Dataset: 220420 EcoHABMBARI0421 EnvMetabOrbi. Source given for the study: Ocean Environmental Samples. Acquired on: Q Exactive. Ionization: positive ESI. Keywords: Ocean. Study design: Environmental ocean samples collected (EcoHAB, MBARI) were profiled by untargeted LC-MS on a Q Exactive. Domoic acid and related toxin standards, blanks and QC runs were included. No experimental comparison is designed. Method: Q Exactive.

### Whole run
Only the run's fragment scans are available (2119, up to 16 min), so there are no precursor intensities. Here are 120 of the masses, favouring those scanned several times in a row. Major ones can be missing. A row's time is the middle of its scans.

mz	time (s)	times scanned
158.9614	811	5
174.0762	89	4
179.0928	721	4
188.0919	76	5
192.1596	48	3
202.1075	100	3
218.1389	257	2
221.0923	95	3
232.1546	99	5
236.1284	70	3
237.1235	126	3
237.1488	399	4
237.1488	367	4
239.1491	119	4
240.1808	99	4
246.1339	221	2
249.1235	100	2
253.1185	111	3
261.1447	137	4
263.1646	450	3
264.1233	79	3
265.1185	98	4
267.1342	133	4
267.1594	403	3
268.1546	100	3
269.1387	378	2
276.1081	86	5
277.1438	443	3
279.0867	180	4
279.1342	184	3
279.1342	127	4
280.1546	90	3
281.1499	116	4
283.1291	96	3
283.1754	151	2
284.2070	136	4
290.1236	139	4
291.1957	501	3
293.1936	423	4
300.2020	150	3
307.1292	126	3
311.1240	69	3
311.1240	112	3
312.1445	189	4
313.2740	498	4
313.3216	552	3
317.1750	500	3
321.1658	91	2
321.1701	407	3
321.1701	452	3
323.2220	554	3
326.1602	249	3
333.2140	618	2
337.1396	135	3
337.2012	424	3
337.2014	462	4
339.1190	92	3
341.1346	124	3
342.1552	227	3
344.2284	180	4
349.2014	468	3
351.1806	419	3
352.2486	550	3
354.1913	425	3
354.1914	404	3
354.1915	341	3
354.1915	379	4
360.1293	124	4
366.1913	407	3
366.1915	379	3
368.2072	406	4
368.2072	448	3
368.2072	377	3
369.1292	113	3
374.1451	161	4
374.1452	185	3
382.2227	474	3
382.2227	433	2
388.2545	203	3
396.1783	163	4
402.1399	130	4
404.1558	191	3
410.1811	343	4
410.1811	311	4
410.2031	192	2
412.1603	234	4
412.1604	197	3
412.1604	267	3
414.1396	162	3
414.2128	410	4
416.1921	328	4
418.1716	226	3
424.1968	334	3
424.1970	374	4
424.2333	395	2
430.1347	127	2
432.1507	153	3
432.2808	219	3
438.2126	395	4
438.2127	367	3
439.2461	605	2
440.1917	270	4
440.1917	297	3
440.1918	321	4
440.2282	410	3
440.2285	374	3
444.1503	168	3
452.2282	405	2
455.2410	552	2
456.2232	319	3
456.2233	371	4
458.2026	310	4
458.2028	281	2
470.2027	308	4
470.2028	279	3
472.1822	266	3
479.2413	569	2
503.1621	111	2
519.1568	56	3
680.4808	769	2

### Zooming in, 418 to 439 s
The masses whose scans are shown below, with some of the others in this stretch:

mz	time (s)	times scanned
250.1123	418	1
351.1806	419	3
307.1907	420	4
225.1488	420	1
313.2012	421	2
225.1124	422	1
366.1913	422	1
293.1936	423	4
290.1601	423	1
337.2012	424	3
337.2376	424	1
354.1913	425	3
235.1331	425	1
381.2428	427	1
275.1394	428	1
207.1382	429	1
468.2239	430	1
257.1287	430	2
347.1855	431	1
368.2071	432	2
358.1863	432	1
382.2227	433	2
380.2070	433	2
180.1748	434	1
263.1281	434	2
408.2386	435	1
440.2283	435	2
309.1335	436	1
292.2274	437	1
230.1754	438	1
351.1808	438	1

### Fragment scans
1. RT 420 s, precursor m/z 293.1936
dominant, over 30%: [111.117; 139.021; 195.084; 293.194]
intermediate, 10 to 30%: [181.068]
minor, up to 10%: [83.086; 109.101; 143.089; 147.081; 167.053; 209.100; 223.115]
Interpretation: Ion formula C18H29OS+; adduct and structure open.
Peaks: 293.194: C18H29OS+ (precursor); 223.115: C13H19OS+ (C5H10 lost); 195.084: C11H15OS+ (C7H14 lost); 181.068: C10H13OS+; 167.053: C9H11OS+; 139.021: C7H7OS+; 111.117: C8H15+

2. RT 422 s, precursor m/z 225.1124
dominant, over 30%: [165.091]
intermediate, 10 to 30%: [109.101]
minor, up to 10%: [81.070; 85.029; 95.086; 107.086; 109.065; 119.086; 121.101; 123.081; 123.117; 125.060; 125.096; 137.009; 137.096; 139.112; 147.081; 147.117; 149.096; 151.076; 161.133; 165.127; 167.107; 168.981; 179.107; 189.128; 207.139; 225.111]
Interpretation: Ion formula C12H17O4+; adduct and structure open.
Peaks: 225.111: C12H17O4+ (precursor); 165.091: C10H13O2+ (C2H4O2 lost); 149.096: C10H13O+ (C2H4O3 lost); 137.096: C9H13O+ (C3H4O3 lost); 121.101: C9H13+; 109.101: C8H13+

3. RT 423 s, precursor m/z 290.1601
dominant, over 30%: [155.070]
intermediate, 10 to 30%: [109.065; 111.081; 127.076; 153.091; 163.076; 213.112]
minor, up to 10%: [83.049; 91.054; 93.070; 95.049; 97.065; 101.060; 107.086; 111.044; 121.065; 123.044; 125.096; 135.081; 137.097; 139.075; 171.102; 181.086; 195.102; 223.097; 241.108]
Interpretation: Ion formula C13H24NO6+; adduct and structure open.
Peaks: 213.112: C11H17O4+ (C2H7NO2 lost); 195.102: C11H15O3+; 171.102: C9H15O3+; 163.076: C10H11O2+; 155.070: C8H11O3+; 153.091: C9H13O2+; 135.081: C9H11O+; 127.076: C7H11O2+; 125.096: C8H13O+; 111.081: C7H11O+; 109.065: C7H9O+; 107.086: C8H11+; 93.070: C7H9+

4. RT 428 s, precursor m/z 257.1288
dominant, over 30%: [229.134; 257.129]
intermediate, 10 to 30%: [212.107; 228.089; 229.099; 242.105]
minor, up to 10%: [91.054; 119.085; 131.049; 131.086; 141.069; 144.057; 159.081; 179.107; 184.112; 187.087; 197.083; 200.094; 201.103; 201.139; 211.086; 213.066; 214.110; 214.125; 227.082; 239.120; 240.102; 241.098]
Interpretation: Ion formula C15H17N2O2+; adduct and structure open.
Peaks: 257.129: C15H17N2O2+ (precursor); 242.105: C14H14N2O2+•; 241.098: C14H13N2O2+ (CH4 lost); 240.102: C15H14NO2+ (NH3 lost); 229.134: C14H17N2O+ (CO lost); 228.089: C13H12N2O2+•; 227.082: C13H11N2O2+ (C2H6 lost); 213.066: C12H9N2O2+ (C3H8 lost); 212.107: C14H14NO+ (CH3NO lost); 201.139: C13H17N2+ (C2O2 lost); 201.103: C12H13N2O+ (C3H4O lost); 200.094: C12H12N2O+•; 187.087: C11H11N2O+ (C4H6O lost); 184.112: C13H14N+ (C2H3NO2 lost); 179.107: C11H15O2+ (C4H2N2 lost); 159.081: C11H11O+ (C4H6N2O lost); 131.086: C10H11+

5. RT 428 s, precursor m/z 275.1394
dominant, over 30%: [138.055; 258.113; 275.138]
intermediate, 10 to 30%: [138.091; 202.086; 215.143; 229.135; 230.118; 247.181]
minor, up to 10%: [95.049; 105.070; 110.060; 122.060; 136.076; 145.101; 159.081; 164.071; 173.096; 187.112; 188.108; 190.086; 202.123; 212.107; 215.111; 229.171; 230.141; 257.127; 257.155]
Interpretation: Ion C15H19N2O3+, likely [M+H]+ of C15H18N2O3; structure open.
Peaks: 275.138: C15H19N2O3+ (precursor); 258.113: C15H16NO3+ (NH3 lost); 230.118: C14H16NO2+ (CH3NO lost); 229.135: C14H17N2O+ (CH2O2 lost); 202.123: C13H16NO+ (C2H3NO2 lost); 202.086: C12H12NO2+ (C3H7NO lost); 164.071: C9H10NO2+; 138.091: C8H12NO+; 138.055: C7H8NO2+

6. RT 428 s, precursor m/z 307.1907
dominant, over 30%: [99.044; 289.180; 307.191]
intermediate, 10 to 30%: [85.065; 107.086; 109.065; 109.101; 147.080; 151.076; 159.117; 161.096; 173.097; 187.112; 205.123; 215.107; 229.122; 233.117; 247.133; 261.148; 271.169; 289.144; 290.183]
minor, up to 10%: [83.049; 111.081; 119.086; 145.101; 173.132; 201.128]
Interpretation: Ion formula C18H27O4+; adduct and structure open.
Peaks: 307.191: C18H27O4+ (precursor); 289.180: C18H25O3+ (H2O lost); 271.169: C18H23O2+ (2 H2O lost); 261.148: C16H21O3+ (C2H6O lost); 247.133: C15H19O3+ (C3H8O lost); 233.117: C14H17O3+ (C4H10O lost); 229.122: C15H17O2+; 205.123: C13H17O2+; 201.128: C14H17O+; 187.112: C13H15O+; 173.132: C13H17+; 173.097: C12H13O+; 161.096: C11H13O+; 159.117: C12H15+; 151.076: C9H11O2+; 147.080: C10H11O+; 145.101: C11H13+; 119.086: C9H11+; 111.081: C7H11O+; 109.101: C8H13+; 109.065: C7H9O+; 107.086: C8H11+; 99.044: C5H7O2+; 85.065: C5H9O+; 83.049: C5H7O+

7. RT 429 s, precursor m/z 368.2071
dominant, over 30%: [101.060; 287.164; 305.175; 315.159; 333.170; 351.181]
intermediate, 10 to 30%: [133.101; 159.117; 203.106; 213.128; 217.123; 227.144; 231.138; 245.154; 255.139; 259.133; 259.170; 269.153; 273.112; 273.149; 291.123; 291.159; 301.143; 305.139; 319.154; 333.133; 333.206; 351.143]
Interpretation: Ion C19H30NO6+, likely [M+NH4]+ of C19H26O6; structure open.
Peaks: 351.181: C19H27O6+ (NH3 lost); 333.170: C19H25O5+ (H2O + NH3 lost); 319.154: C18H23O5+; 315.159: C19H23O4+ (2 H2O + NH3 lost); 305.175: C18H25O4+ (CH5NO2 lost); 305.139: C17H21O5+; 301.143: C18H21O4+; 291.159: C17H23O4+ (C2H7NO2 lost); 291.123: C16H19O5+; 287.164: C18H23O3+; 273.149: C17H21O3+; 273.112: C16H17O4+; 269.153: C18H21O2+; 259.170: C17H23O2+; 259.133: C16H19O3+; 255.139: C17H19O2+; 245.154: C16H21O2+; 231.138: C15H19O2+; 227.144: C16H19O+; 217.123: C14H17O2+; 203.106: C13H15O2+; 159.117: C12H15+; 133.101: C10H13+; 101.060: C5H9O2+

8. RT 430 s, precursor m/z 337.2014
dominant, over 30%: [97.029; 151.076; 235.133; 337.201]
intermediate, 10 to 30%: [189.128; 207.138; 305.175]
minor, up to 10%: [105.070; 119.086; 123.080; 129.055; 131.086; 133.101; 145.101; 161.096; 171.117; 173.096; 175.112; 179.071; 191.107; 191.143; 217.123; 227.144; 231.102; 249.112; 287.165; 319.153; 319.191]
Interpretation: Ion C19H29O5+, likely [M+H]+ of C19H28O5; structure open.
Peaks: 337.201: C19H29O5+ (precursor); 319.191: C19H27O4+ (H2O lost); 305.175: C18H25O4+ (CH4O lost); 235.133: C14H19O3+; 217.123: C14H17O2+; 207.138: C13H19O2+; 191.143: C13H19O+; 189.128: C13H17O+; 175.112: C12H15O+; 151.076: C9H11O2+; 131.086: C10H11+; 129.055: C6H9O3+; 97.029: C5H5O2+

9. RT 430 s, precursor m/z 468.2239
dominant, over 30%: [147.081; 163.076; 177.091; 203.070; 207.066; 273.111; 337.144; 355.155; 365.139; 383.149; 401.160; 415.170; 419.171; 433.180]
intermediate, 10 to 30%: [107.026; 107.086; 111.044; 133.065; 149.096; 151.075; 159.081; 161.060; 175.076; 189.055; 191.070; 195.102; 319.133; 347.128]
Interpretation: Ion C23H34NO9+, likely [M+NH4]+ of C23H30O9; structure open.
Peaks: 419.171: C22H27O8+; 401.160: C22H25O7+; 383.149: C22H23O6+; 365.139: C22H21O5+; 355.155: C21H23O5+; 337.144: C21H21O4+; 319.133: C21H19O3+; 207.066: C11H11O4+; 203.070: C12H11O3+; 195.102: C11H15O3+; 191.070: C11H11O3+; 189.055: C11H9O3+; 177.091: C11H13O2+; 175.076: C11H11O2+; 163.076: C10H11O2+; 161.060: C10H9O2+; 159.081: C11H11O+; 151.075: C9H11O2+; 149.096: C10H13O+; 147.081: C10H11O+; 133.065: C9H9O+; 111.044: C6H7O2+; 107.086: C8H11+

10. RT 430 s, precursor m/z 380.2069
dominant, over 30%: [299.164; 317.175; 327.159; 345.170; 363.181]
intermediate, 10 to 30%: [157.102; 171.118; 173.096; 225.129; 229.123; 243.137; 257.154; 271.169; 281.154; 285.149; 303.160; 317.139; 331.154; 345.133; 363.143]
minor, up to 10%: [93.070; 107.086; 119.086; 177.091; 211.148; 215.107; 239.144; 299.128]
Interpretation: Ion C20H30NO6+, likely [M+NH4]+ of C20H26O6; structure open.
Peaks: 363.181: C20H27O6+ (NH3 lost); 345.170: C20H25O5+ (H2O + NH3 lost); 331.154: C19H23O5+; 327.159: C20H23O4+ (2 H2O + NH3 lost); 317.175: C19H25O4+ (CH5NO2 lost); 317.139: C18H21O5+; 303.160: C18H23O4+ (C2H7NO2 lost); 299.164: C19H23O3+; 299.128: C18H19O4+; 285.149: C18H21O3+; 281.154: C19H21O2+; 271.169: C18H23O2+; 257.154: C17H21O2+; 243.137: C16H19O2+; 239.144: C17H19O+; 229.123: C15H17O2+; 215.107: C14H15O2+; 211.148: C16H19+; 177.091: C11H13O2+; 173.096: C12H13O+; 171.118: C13H15+; 157.102: C12H13+; 119.086: C9H11+; 107.086: C8H11+; 93.070: C7H9+

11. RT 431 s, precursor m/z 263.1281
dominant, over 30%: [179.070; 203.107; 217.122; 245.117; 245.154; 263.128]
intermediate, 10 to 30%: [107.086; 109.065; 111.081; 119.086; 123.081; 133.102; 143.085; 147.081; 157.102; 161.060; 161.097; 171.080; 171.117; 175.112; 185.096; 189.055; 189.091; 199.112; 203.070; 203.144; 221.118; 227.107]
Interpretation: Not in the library, but it fragments like Terrecyclic Acid (C=C1C(=O)CC2C3CCC(C(=O)O)C12CC3(C)C) offset by +13.9793 = +O -H2. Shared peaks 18, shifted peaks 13. Formula C15H18O4, [M+H]+. The link is tentative.
Peaks: 263.128: C15H19O4+ (precursor); 245.117: C15H17O3+ (H2O lost); 227.107: C15H15O2+ (2 H2O lost); 221.118: C13H17O3+ (C2H2O lost); 217.122: C14H17O2+ (CH2O2 lost); 203.107: C13H15O2+ (C2H4O2 lost); 199.112: C14H15O+ (CH2O2 + H2O lost); 189.091: C12H13O2+ (C3H6O2 lost); 189.055: C11H9O3+ (C4H10O lost); 185.096: C13H13O+ (C2H6O3 lost); 179.070: C10H11O3+ (C5H8O lost); 175.112: C12H15O+ (C3H4O3 lost); 171.117: C13H15+ (C2H4O4 lost); 171.080: C12H11O+ (C3H8O3 lost); 161.097: C11H13O+; 161.060: C10H9O2+; 157.102: C12H13+; 147.081: C10H11O+; 143.085: C11H11+; 133.102: C10H13+; 123.081: C8H11O+; 119.086: C9H11+; 109.065: C7H9O+; 107.086: C8H11+

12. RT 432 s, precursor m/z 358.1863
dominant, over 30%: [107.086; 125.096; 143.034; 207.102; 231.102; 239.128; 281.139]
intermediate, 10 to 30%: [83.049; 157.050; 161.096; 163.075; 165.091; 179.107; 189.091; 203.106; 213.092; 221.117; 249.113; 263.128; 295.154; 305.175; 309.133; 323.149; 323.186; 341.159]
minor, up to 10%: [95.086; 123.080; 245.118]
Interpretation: Ion C17H28NO7+, likely [M+NH4]+ of C17H24O7; structure open.
Peaks: 341.159: C17H25O7+ (NH3 lost); 323.149: C17H23O6+ (H2O + NH3 lost); 309.133: C16H21O6+; 295.154: C16H23O5+ (CH5NO2 lost); 281.139: C15H21O5+ (C2H7NO2 lost); 263.128: C15H19O4+; 249.113: C14H17O4+; 245.118: C15H17O3+; 239.128: C13H19O4+; 231.102: C14H15O3+; 221.117: C13H17O3+; 213.092: C14H13O2+; 207.102: C12H15O3+; 189.091: C12H13O2+; 179.107: C11H15O2+; 165.091: C10H13O2+; 163.075: C10H11O2+; 161.096: C11H13O+; 157.050: C7H9O4+; 143.034: C6H7O4+; 125.096: C8H13O+; 123.080: C8H11O+; 107.086: C8H11+; 95.086: C7H11+; 83.049: C5H7O+

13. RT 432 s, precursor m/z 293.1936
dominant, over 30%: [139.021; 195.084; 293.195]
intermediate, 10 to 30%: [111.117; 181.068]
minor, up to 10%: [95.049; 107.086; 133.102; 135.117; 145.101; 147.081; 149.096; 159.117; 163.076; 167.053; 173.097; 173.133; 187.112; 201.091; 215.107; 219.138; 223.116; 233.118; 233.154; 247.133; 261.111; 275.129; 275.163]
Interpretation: Ion formula C18H29OS+; adduct and structure open.
Peaks: 293.195: C18H29OS+ (precursor); 223.116: C13H19OS+ (C5H10 lost); 195.084: C11H15OS+ (C7H14 lost); 181.068: C10H13OS+; 167.053: C9H11OS+; 139.021: C7H7OS+; 111.117: C8H15+

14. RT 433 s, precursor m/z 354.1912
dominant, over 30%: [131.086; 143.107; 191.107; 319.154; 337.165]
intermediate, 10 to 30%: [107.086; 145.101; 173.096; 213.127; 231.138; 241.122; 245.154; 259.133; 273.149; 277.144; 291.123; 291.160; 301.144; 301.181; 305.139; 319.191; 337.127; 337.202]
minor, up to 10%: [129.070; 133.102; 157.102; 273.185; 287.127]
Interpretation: Ion C18H28NO6+, likely [M+NH4]+ of C18H24O6; structure open.
Peaks: 337.165: C18H25O6+ (NH3 lost); 319.154: C18H23O5+ (H2O + NH3 lost); 305.139: C17H21O5+; 301.144: C18H21O4+ (2 H2O + NH3 lost); 291.160: C17H23O4+ (CH5NO2 lost); 291.123: C16H19O5+; 287.127: C17H19O4+; 277.144: C16H21O4+ (C2H7NO2 lost); 273.149: C17H21O3+; 259.133: C16H19O3+; 245.154: C16H21O2+; 241.122: C16H17O2+; 231.138: C15H19O2+; 213.127: C15H17O+; 191.107: C12H15O2+; 173.096: C12H13O+; 157.102: C12H13+; 145.101: C11H13+; 143.107: C8H15O2+; 133.102: C10H13+; 131.086: C10H11+; 129.070: C10H9+; 107.086: C8H11+

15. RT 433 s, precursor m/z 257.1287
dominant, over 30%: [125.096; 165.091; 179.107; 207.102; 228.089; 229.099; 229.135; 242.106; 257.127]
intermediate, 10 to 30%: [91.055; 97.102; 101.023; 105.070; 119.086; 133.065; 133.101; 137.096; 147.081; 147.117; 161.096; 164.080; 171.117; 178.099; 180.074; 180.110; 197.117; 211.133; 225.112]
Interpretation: Elutes with scan 5, and the two masses fit one molecule, C15H18N2O3, as [M+H]+ there and [M+H-H2O]+ here. Going by this scan only: Losses from the precursor: CO to 229.135. Fragments with one fitting formula: 171.117 C13H15+, 147.117 C11H15+, 137.096 C9H13O+, 133.101 C10H13+, 125.096 C8H13O+, 119.086 C9H11+, 105.070 C8H9+, 97.102 C7H13+, 91.055 C7H7+. Commonly read as 91.055 (benzyl or tropylium), though other structures fit. No confident formula. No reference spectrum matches.

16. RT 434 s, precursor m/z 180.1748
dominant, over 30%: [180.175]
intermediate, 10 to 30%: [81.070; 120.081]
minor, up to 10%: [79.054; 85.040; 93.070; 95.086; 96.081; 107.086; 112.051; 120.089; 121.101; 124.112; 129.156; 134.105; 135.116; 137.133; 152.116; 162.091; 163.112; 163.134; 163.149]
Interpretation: Ion formula C12H22N+; adduct and structure open.
Peaks: 180.175: C12H22N+ (precursor); 163.149: C12H19+ (NH3 lost); 137.133: C10H17+ (C2H5N lost); 135.116: C10H15+ (C2H7N lost); 124.112: C8H14N+ (C4H8 lost); 121.101: C9H13+ (C3H9N lost); 107.086: C8H11+ (C4H11N lost); 96.081: C6H10N+ (C6H12 lost); 95.086: C7H11+ (C5H11N lost); 93.070: C7H9+ (C5H13N lost); 81.070: C6H9+ (C6H13N lost); 79.054: C6H7+

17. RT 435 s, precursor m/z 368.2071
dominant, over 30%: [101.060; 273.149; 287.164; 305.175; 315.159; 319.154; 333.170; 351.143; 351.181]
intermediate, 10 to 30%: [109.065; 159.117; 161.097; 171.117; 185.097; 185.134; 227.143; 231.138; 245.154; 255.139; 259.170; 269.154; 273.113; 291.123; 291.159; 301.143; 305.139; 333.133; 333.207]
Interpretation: Ion C19H30NO6+, likely [M+NH4]+ of C19H26O6; structure open.
Peaks: 351.181: C19H27O6+ (NH3 lost); 333.170: C19H25O5+ (H2O + NH3 lost); 319.154: C18H23O5+; 315.159: C19H23O4+ (2 H2O + NH3 lost); 305.175: C18H25O4+ (CH5NO2 lost); 305.139: C17H21O5+; 301.143: C18H21O4+; 291.159: C17H23O4+ (C2H7NO2 lost); 291.123: C16H19O5+; 287.164: C18H23O3+; 273.149: C17H21O3+; 273.113: C16H17O4+; 269.154: C18H21O2+; 259.170: C17H23O2+; 255.139: C17H19O2+; 245.154: C16H21O2+; 231.138: C15H19O2+; 227.143: C16H19O+; 185.134: C14H17+; 185.097: C13H13O+; 171.117: C13H15+; 161.097: C11H13O+; 159.117: C12H15+; 109.065: C7H9O+; 101.060: C5H9O2+

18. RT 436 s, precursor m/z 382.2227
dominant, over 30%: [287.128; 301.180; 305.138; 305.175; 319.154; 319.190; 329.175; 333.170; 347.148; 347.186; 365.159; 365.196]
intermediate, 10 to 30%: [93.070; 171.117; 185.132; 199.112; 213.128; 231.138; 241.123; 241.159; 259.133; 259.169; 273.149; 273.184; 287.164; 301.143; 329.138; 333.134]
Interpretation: Ion C20H32NO6+, likely [M+NH4]+ of C20H28O6; structure open.
Peaks: 365.196: C20H29O6+ (NH3 lost); 347.186: C20H27O5+ (H2O + NH3 lost); 333.170: C19H25O5+; 329.175: C20H25O4+ (2 H2O + NH3 lost); 319.190: C19H27O4+ (CH5NO2 lost); 319.154: C18H23O5+; 305.175: C18H25O4+ (C2H7NO2 lost); 305.138: C17H21O5+; 301.180: C19H25O3+; 301.143: C18H21O4+; 287.164: C18H23O3+; 287.128: C17H19O4+; 273.184: C18H25O2+; 273.149: C17H21O3+; 259.169: C17H23O2+; 241.159: C17H21O+; 231.138: C15H19O2+; 199.112: C14H15O+; 185.132: C14H17+; 171.117: C13H15+; 93.070: C7H9+

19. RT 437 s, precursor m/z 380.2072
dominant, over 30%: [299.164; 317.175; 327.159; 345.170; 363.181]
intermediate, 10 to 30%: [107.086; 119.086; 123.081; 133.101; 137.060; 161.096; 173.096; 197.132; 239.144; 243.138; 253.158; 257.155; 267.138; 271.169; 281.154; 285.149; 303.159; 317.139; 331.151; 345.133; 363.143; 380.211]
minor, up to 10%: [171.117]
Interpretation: Ion C20H30NO6+, likely [M+NH4]+ of C20H26O6; structure open.
Peaks: 380.211: C20H30NO6+ (precursor); 363.181: C20H27O6+ (NH3 lost); 345.170: C20H25O5+ (H2O + NH3 lost); 327.159: C20H23O4+ (2 H2O + NH3 lost); 317.175: C19H25O4+ (CH5NO2 lost); 317.139: C18H21O5+; 303.159: C18H23O4+ (C2H7NO2 lost); 299.164: C19H23O3+; 285.149: C18H21O3+; 281.154: C19H21O2+; 271.169: C18H23O2+; 267.138: C18H19O2+; 257.155: C17H21O2+; 253.158: C18H21O+; 243.138: C16H19O2+; 239.144: C17H19O+; 197.132: C15H17+; 173.096: C12H13O+; 171.117: C13H15+; 161.096: C11H13O+; 137.060: C8H9O2+; 133.101: C10H13+; 123.081: C8H11O+; 119.086: C9H11+; 107.086: C8H11+

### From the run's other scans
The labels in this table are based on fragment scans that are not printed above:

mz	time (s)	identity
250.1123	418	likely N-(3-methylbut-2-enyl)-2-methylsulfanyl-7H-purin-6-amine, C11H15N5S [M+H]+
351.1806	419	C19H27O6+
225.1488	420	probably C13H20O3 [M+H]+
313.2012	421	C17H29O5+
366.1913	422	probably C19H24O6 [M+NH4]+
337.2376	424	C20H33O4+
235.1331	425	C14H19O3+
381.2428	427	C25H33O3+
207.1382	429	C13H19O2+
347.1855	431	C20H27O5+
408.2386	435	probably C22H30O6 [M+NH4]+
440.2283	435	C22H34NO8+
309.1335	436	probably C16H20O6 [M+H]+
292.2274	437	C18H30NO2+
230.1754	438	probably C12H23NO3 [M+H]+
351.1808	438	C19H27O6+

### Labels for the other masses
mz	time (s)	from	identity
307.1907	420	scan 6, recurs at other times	C18H27O4+ (perhaps background, or a peak's tail)
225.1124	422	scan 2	C12H17O4+
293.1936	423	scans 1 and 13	C18H29OS+
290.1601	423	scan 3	C13H24NO6+
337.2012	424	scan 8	probably C19H28O5 [M+H]+
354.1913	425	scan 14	probably C18H24O6 [M+NH4]+
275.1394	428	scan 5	probably C15H18N2O3 [M+H]+
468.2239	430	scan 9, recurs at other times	probably C23H30O9 [M+NH4]+ (perhaps background, or a peak's tail)
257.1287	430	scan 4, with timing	probably [M+H-H2O]+ of the molecule that gives 275.1394 (C15H18N2O3)
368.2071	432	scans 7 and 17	probably C19H26O6 [M+NH4]+
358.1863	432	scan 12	probably C17H24O7 [M+NH4]+
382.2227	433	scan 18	probably C20H28O6 [M+NH4]+
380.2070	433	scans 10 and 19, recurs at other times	probably C20H26O6 [M+NH4]+ (perhaps background, or a peak's tail)
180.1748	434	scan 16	C12H22N+
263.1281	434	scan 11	probably C15H18O4 [M+H]+

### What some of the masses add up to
- At 428 s, 2 masses probably come from one molecule, C15H18N2O3: 275.1394 [M+H]+ and 257.1287 [M+H-H2O]+.